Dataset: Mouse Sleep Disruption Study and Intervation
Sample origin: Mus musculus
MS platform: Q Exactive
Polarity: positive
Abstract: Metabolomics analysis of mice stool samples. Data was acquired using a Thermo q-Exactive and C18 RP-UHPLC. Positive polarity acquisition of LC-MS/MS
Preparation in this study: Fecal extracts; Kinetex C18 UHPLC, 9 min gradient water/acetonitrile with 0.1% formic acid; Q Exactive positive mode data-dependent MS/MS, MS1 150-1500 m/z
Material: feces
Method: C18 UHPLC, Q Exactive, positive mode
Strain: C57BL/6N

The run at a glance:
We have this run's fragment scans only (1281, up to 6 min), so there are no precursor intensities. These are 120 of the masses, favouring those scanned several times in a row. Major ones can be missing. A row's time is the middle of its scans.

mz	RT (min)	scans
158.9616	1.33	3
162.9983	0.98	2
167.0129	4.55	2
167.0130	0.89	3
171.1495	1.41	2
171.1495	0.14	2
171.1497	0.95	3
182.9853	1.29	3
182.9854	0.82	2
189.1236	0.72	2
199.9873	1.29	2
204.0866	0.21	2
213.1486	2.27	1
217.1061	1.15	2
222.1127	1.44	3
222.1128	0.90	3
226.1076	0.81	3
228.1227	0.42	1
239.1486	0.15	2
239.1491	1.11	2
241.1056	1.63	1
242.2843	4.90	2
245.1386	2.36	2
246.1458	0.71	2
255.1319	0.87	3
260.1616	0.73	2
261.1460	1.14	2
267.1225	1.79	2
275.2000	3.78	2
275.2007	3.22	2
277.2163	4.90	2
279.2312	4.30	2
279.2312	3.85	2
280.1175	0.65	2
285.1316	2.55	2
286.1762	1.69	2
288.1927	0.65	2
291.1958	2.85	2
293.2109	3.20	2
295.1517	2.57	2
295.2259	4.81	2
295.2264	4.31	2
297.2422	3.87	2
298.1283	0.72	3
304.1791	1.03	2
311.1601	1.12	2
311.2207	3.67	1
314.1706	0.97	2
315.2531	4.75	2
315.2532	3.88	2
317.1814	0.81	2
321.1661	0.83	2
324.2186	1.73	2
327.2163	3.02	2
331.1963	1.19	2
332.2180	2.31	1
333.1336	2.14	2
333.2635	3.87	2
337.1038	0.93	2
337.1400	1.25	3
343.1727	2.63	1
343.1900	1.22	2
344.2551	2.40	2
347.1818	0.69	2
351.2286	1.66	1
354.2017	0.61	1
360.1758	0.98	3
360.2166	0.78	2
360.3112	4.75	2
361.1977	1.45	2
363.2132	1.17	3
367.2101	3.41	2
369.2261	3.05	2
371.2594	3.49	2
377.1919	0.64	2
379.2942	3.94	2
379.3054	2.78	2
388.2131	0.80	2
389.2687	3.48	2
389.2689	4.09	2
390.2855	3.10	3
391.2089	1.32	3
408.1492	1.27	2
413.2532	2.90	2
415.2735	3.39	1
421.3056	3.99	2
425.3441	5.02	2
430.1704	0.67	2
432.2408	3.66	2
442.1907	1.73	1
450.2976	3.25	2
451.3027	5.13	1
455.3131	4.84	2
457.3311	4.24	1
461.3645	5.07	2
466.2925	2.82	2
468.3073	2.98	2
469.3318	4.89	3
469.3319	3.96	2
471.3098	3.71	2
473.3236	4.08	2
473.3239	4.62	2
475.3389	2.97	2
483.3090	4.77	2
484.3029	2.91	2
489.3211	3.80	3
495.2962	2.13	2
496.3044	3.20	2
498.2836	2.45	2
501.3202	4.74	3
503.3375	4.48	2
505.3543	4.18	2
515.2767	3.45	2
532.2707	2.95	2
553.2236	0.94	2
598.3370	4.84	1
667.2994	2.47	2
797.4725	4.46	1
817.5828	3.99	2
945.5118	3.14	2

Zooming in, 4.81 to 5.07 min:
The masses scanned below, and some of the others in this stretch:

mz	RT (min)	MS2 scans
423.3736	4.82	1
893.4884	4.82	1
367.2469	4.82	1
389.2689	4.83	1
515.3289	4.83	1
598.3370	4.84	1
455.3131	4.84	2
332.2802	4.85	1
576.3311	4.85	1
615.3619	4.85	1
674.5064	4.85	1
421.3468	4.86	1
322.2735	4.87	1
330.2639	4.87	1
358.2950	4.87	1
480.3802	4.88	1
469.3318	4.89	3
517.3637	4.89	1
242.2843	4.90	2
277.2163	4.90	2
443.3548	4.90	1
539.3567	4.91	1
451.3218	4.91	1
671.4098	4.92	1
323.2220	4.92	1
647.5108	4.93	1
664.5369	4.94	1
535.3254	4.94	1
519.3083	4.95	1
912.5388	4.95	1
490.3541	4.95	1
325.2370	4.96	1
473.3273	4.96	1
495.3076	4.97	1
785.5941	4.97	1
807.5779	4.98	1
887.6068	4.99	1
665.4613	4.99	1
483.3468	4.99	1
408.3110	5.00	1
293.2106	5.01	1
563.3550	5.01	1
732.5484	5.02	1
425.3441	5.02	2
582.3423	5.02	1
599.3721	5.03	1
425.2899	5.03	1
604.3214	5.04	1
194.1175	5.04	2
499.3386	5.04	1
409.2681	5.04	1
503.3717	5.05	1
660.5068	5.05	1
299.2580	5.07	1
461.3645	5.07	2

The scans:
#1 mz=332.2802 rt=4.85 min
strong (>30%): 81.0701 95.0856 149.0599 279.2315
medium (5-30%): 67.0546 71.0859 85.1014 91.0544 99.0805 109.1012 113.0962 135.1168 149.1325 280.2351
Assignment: Ion C18H38NO4+, likely [M+NH4]+ of C18H34O4; structure open. Estimated probability 0.96.
Fragment ions:
67.0546 C5H7+
71.0859 C5H11+
81.0701 C6H9+
85.1014 C6H13+
91.0544 C7H7+
95.0856 C7H11+
99.0805 C6H11O+
109.1012 C8H13+
113.0962 C7H13O+
135.1168 C10H15+
149.1325 C11H17+
279.2315 C18H31O2+ loss of 2 H2O + NH3

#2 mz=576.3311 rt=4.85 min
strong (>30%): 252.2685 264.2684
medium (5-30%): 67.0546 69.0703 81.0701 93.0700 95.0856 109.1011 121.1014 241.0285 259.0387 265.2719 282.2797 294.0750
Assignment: Ranked ion formulas (unconfirmed): C28H51NO9P+, score 0.31; C35H46NO6+, score 0.13. Fragments with one fitting formula: 121.1014 C9H13+, 109.1011 C8H13+, 95.0856 C7H11+, 93.0700 C7H9+, 81.0701 C6H9+, 69.0703 C5H9+, 67.0546 C5H7+.

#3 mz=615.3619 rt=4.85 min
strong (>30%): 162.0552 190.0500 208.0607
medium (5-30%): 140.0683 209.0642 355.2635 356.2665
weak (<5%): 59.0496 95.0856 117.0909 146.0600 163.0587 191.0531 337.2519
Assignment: Ion formula probably C34H51N2O8+. Estimated probability 0.65.
Fragment ions:
162.0552 C9H8NO2+
190.0500 C10H8NO3+
208.0607 C10H10NO4+
355.2635 C24H35O2+

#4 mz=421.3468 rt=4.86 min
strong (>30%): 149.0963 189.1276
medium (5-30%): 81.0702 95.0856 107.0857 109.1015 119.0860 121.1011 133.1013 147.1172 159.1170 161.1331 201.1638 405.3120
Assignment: Ion formula probably C30H45O+. Estimated probability 0.80.
Fragment ions:
81.0702 C6H9+
95.0856 C7H11+
107.0857 C8H11+
109.1015 C8H13+
119.0860 C9H11+
121.1011 C9H13+
133.1013 C10H13+
147.1172 C11H15+
149.0963 C10H13O+
159.1170 C12H15+
161.1331 C12H17+
189.1276 C13H17O+
201.1638 C15H21+

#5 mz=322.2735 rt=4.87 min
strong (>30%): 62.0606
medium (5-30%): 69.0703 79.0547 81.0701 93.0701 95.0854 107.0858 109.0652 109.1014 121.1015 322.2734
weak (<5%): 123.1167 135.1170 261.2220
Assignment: Tentatively the lipid NAE 18:3 (C20H35NO2, [M+H]+). Estimated probability 0.95.
Fragment ions:
62.0606 C2H8NO+
69.0703 C5H9+
79.0547 C6H7+
81.0701 C6H9+
93.0701 C7H9+
95.0854 C7H11+
107.0858 C8H11+
109.0652 C7H9O+
109.1014 C8H13+
121.1015 C9H13+
123.1167 C9H15+
135.1170 C10H15+
261.2220 C18H29O+ loss of C2H7NO
322.2734 C20H36NO2+ (precursor)

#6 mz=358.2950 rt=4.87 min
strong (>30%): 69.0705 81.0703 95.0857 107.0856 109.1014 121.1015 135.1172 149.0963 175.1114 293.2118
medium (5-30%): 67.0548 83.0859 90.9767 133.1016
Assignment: Ion formula probably C20H40NO4+. Estimated probability 0.50.
Fragment ions:
67.0548 C5H7+
69.0705 C5H9+
81.0703 C6H9+
83.0859 C6H11+
95.0857 C7H11+
107.0856 C8H11+
109.1014 C8H13+
121.1015 C9H13+
133.1016 C10H13+
135.1172 C10H15+
149.0963 C10H13O+
175.1114 C12H15O+

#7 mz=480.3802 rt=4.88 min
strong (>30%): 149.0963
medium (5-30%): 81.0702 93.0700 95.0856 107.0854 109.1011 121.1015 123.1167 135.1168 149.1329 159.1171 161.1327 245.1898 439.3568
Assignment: Ranked ion formulas (unconfirmed): C27H50N3O4+, score 0.21. Fragments with one fitting formula: 161.1327 C12H17+, 159.1171 C12H15+, 149.1329 C11H17+, 135.1168 C10H15+, 123.1167 C9H15+, 121.1015 C9H13+, 109.1011 C8H13+, 107.0854 C8H11+, 95.0856 C7H11+, 93.0700 C7H9+, 81.0702 C6H9+.

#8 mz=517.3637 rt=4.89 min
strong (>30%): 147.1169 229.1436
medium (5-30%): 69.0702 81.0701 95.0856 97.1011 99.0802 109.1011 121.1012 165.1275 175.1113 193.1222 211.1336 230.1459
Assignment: Ranked ion formulas (unconfirmed): C30H49N2O5+, score 0.37. Fragments with one fitting formula: 147.1169 C11H15+, 121.1012 C9H13+, 109.1011 C8H13+, 97.1011 C7H13+, 95.0856 C7H11+, 81.0701 C6H9+, 69.0702 C5H9+.

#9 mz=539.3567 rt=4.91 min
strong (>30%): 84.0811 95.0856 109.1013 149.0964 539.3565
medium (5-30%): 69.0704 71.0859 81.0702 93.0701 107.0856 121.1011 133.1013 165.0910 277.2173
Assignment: Fragments with one fitting formula: 133.1013 C10H13+, 121.1011 C9H13+, 109.1013 C8H13+, 107.0856 C8H11+, 95.0856 C7H11+, 93.0701 C7H9+, 84.0811 C5H10N+, 81.0702 C6H9+, 71.0859 C5H11+, 69.0704 C5H9+. Often a marker: 84.0811 (lysine or pipecolate immonium); isomers are possible.

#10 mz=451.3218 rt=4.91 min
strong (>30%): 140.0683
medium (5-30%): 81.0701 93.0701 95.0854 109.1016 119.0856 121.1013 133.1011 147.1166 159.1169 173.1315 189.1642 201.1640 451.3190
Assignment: Composition C30H43O3+; not identified further.

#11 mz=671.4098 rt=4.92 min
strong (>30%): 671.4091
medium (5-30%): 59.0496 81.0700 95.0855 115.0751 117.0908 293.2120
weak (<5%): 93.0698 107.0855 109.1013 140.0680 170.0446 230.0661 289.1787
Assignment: Ion formula probably C37H60NaO9+. This ion alone may not settle the call. Estimated probability 0.58.
Fragment ions:
59.0496 C3H7O+
81.0700 C6H9+
93.0698 C7H9+
95.0855 C7H11+
107.0855 C8H11+
109.1013 C8H13+
115.0751 C6H11O2+
117.0908 C6H13O2+
293.2120 C18H29O3+
671.4091 C37H60NaO9+ (precursor)

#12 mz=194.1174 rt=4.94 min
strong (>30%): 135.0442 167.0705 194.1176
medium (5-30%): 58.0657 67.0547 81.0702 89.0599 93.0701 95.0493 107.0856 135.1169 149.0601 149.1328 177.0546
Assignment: Composition C11H16NO2+; not identified further. Estimated probability 0.97.
Fragment ions:
58.0657 C3H8N+
67.0547 C5H7+
81.0702 C6H9+
93.0701 C7H9+
95.0493 C6H7O+ loss of C5H9NO
107.0856 C8H11+ loss of C3H5NO2
135.0442 C8H7O2+ loss of C3H9N
135.1169 C10H15+ loss of CHNO2
149.0601 C9H9O2+ loss of C2H7N
194.1176 C11H16NO2+ (precursor)

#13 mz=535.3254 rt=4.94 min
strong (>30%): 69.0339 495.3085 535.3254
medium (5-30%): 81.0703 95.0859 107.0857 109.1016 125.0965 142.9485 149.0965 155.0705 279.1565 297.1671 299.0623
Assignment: Ion formula probably C28H48NaO8+. Estimated probability 0.54.
Fragment ions:
69.0339 C4H5O+
81.0703 C6H9+
95.0859 C7H11+
107.0857 C8H11+
109.1016 C8H13+
125.0965 C8H13O+
149.0965 C10H13O+
155.0705 C8H11O3+
279.1565 C14H24NaO4+
297.1671 C14H26NaO5+
535.3254 C28H48NaO8+ (precursor)

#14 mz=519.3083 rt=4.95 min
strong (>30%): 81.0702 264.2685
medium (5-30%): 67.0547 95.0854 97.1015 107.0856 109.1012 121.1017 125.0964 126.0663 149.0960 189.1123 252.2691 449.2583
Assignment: Ion formula probably C31H44NaO5+. This ion alone may not settle the call. Estimated probability 0.82.
Fragment ions:
67.0547 C5H7+
81.0702 C6H9+
95.0854 C7H11+
97.1015 C7H13+
107.0856 C8H11+
109.1012 C8H13+
121.1017 C9H13+
125.0964 C8H13O+
149.0960 C10H13O+
189.1123 C9H17O4+

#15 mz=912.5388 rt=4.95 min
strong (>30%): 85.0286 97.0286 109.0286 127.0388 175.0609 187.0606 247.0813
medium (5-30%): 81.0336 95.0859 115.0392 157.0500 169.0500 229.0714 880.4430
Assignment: Fragments with one fitting formula: 115.0392 C5H7O3+, 95.0859 C7H11+, 85.0286 C4H5O2+.

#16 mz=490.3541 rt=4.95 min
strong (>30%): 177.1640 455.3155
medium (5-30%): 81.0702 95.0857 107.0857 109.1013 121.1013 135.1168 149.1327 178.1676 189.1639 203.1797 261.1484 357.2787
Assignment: Ion C29H48NO5+, likely [M+NH4]+ of C29H44O5; structure open. Estimated probability 0.89.
Fragment ions:
81.0702 C6H9+
95.0857 C7H11+
107.0857 C8H11+
109.1013 C8H13+
121.1013 C9H13+
135.1168 C10H15+
149.1327 C11H17+
177.1640 C13H21+
189.1639 C14H21+
203.1797 C15H23+
261.1484 C16H21O3+
357.2787 C24H37O2+
455.3155 C29H43O4+ loss of H2O + NH3

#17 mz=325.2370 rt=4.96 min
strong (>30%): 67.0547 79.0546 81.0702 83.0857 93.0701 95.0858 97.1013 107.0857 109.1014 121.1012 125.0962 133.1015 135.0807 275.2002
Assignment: Ion C19H33O4+, likely [M+H]+ of C19H32O4; structure open. Estimated probability 0.80.
Fragment ions:
67.0547 C5H7+
79.0546 C6H7+
81.0702 C6H9+
83.0857 C6H11+
93.0701 C7H9+
95.0858 C7H11+
97.1013 C7H13+
107.0857 C8H11+
109.1014 C8H13+
121.1012 C9H13+
125.0962 C8H13O+
133.1015 C10H13+
135.0807 C9H11O+
275.2002 C18H27O2+

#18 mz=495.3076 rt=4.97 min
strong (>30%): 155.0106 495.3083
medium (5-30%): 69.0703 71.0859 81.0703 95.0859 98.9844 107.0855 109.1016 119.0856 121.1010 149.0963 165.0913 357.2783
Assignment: Elutes with scan 16, and together they fit one molecule, C29H44O5, as [M+NH4]+ there and [M+Na]+ here. From this scan alone: Ion C24H48O8P+, likely [M+H]+ of C24H47O8P; structure open. This scan alone may not settle the call. Estimated probability 0.85.
Fragment ions:
69.0703 C5H9+
71.0859 C5H11+
81.0703 C6H9+
95.0859 C7H11+
98.9844 H4O4P+
107.0855 C8H11+
109.1016 C8H13+
119.0856 C9H11+
121.1010 C9H13+
149.0963 C10H13O+
155.0106 C3H8O5P+
165.0913 C10H13O2+
495.3083 C24H48O8P+ (precursor)

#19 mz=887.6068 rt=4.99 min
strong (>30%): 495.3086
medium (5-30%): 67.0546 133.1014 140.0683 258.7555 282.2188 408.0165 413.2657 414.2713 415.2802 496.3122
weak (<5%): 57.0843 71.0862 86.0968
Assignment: Fragments with one fitting formula: 133.1014 C10H13+, 67.0546 C5H7+.

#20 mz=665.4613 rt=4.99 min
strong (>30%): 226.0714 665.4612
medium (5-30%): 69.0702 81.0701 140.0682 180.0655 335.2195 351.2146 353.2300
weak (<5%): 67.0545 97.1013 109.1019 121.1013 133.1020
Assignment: Ion formula probably C36H66NaO9+. This scan alone may not settle the call.

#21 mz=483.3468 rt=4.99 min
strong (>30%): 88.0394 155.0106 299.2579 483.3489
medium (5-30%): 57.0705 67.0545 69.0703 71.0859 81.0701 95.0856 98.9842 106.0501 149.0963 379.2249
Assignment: Fragments with one fitting formula: 106.0501 C3H8NO3+, 95.0856 C7H11+, 88.0394 C3H6NO2+, 81.0701 C6H9+, 71.0859 C5H11+, 69.0703 C5H9+, 67.0545 C5H7+, 57.0705 C4H9+.

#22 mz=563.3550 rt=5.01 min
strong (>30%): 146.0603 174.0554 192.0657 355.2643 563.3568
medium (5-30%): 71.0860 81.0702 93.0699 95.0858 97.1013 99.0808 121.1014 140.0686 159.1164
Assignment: Fragments with one fitting formula: 159.1164 C12H15+, 121.1014 C9H13+, 99.0808 C6H11O+, 97.1013 C7H13+, 95.0858 C7H11+, 93.0699 C7H9+, 81.0702 C6H9+, 71.0860 C5H11+.

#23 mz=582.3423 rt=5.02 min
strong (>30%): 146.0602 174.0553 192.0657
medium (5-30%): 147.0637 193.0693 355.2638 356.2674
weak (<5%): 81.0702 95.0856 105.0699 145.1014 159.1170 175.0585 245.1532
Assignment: Ion C34H48NO7+, likely [M+H]+ of C34H47NO7; structure open. This scan alone may not settle the call. Estimated probability 0.88.
Fragment ions:
146.0602 C9H8NO+
174.0553 C10H8NO2+
192.0657 C10H10NO3+
355.2638 C24H35O2+
Chance of each structure for C34H47NO7 [M+H]+:
CC(CCC(=O)O)C1CCC2C3C(O)CC4CC(OC(=O)CC5C(=O)Nc6ccccc65)CCC4(C)C3CC(O)C12C (in silico): 13%
something else: 87%

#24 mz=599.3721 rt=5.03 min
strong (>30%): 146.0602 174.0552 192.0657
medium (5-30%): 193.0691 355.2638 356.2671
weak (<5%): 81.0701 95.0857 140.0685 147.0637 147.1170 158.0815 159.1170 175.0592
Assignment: Comes out with scan 23, and the two masses fit one molecule, C34H47NO7, as [M+H]+ there and [M+NH4]+ here. So this ion is probably C34H51N2O7+.
Fragment ions:
146.0602 C9H8NO+
158.0815 C7H12NO3+
174.0552 C10H8NO2+
192.0657 C10H10NO3+
355.2638 C24H35O2+
Chance of each structure for C34H47NO7 [M+NH4]+:
CC(CCC(=O)O)C1CCC2C3C(O)CC4CC(OC(=O)CC5C(=O)Nc6ccccc65)CCC4(C)C3CC(O)C12C (in silico): 17%
something else: 83%

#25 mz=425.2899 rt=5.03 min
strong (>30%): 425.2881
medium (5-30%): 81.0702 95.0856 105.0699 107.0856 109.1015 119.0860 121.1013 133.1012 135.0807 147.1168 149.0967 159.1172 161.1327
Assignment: Ranked ion formulas (unconfirmed): C24H41O6+, score 0.72. If C24H41O6+: peaks explained: 161.1327 C12H17+, 159.1172 C12H15+, 149.0967 C10H13O+, 147.1168 C11H15+, 135.0807 C9H11O+, 133.1012 C10H13+, 121.1013 C9H13+, 119.0860 C9H11+, 109.1015 C8H13+, 107.0856 C8H11+, 105.0699 C8H9+, 95.0856 C7H11+, 81.0702 C6H9+.

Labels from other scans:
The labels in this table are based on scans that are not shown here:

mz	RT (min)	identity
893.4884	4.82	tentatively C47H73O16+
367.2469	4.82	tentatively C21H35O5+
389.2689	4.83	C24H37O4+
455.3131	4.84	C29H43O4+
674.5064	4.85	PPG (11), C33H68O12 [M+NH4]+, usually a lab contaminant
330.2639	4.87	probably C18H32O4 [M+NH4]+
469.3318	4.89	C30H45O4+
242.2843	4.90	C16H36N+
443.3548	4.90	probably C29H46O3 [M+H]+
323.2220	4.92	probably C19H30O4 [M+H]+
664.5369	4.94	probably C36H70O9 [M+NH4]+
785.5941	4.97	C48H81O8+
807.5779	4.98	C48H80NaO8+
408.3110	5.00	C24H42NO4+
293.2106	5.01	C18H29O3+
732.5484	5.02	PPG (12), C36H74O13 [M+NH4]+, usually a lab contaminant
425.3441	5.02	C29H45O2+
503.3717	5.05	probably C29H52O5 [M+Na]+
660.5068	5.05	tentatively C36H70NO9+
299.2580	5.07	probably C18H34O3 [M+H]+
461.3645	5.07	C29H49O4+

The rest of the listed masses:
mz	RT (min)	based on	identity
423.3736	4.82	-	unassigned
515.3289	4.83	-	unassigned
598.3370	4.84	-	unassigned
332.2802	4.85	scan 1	probably C18H34O4 [M+NH4]+
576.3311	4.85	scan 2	unassigned
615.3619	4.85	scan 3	tentatively C34H51N2O8+
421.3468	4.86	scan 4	tentatively C30H45O+
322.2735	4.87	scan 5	tentatively NAE 18:3, C20H35NO2 [M+H]+
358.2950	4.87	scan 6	tentatively C20H40NO4+
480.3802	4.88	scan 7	unassigned
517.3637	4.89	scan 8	unassigned
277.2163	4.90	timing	probably [M+H-2H2O]+ of the molecule that gives 330.2639 (C18H32O4)
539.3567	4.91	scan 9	unassigned
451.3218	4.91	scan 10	probably C30H43O3+
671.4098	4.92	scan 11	tentatively C37H60NaO9+
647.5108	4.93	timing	probably [M+H]+ of the molecule that gives 664.5369 (C36H70O9)
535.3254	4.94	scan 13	tentatively C28H48NaO8+
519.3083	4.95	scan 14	tentatively C31H44NaO5+
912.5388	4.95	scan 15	unassigned
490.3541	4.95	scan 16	probably C29H44O5 [M+NH4]+
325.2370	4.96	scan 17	probably C19H32O4 [M+H]+
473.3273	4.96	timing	probably [M+H]+ of the molecule that gives 490.3541 (C29H44O5)
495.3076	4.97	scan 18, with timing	probably C24H47O8P [M+H]+, though it may just be [M+Na]+ of the molecule that gives 490.3541 (C29H44O5)
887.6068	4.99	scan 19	unassigned
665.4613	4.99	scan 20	tentatively C36H66NaO9+
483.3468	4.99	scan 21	unassigned
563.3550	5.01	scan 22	unassigned
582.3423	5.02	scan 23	probably C34H47NO7 [M+H]+
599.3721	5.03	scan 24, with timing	probably [M+NH4]+ of the molecule that gives 582.3423 (C34H47NO7)
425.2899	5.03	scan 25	unassigned
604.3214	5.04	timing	probably [M+Na]+ of the molecule that gives 582.3423 (C34H47NO7)
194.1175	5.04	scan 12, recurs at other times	C11H16NO2+ (perhaps background, or a peak's tail)
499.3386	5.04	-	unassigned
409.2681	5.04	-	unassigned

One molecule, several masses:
- At 4.87 min, 2 masses probably come from one molecule, C18H32O4: 330.2639 [M+NH4]+ and 277.2163 [M+H-2H2O]+.
- At 4.94 min, 2 masses probably come from one molecule, C36H70O9: 664.5369 [M+NH4]+ and 647.5108 [M+H]+.
- At 4.95 min, 2 masses probably come from one molecule, C29H44O5: 490.3541 [M+NH4]+ and 473.3273 [M+H]+.
- At 5.02 min, 3 masses probably come from one molecule, C34H47NO7: 582.3423 [M+H]+, 604.3214 [M+Na]+ and 599.3721 [M+NH4]+.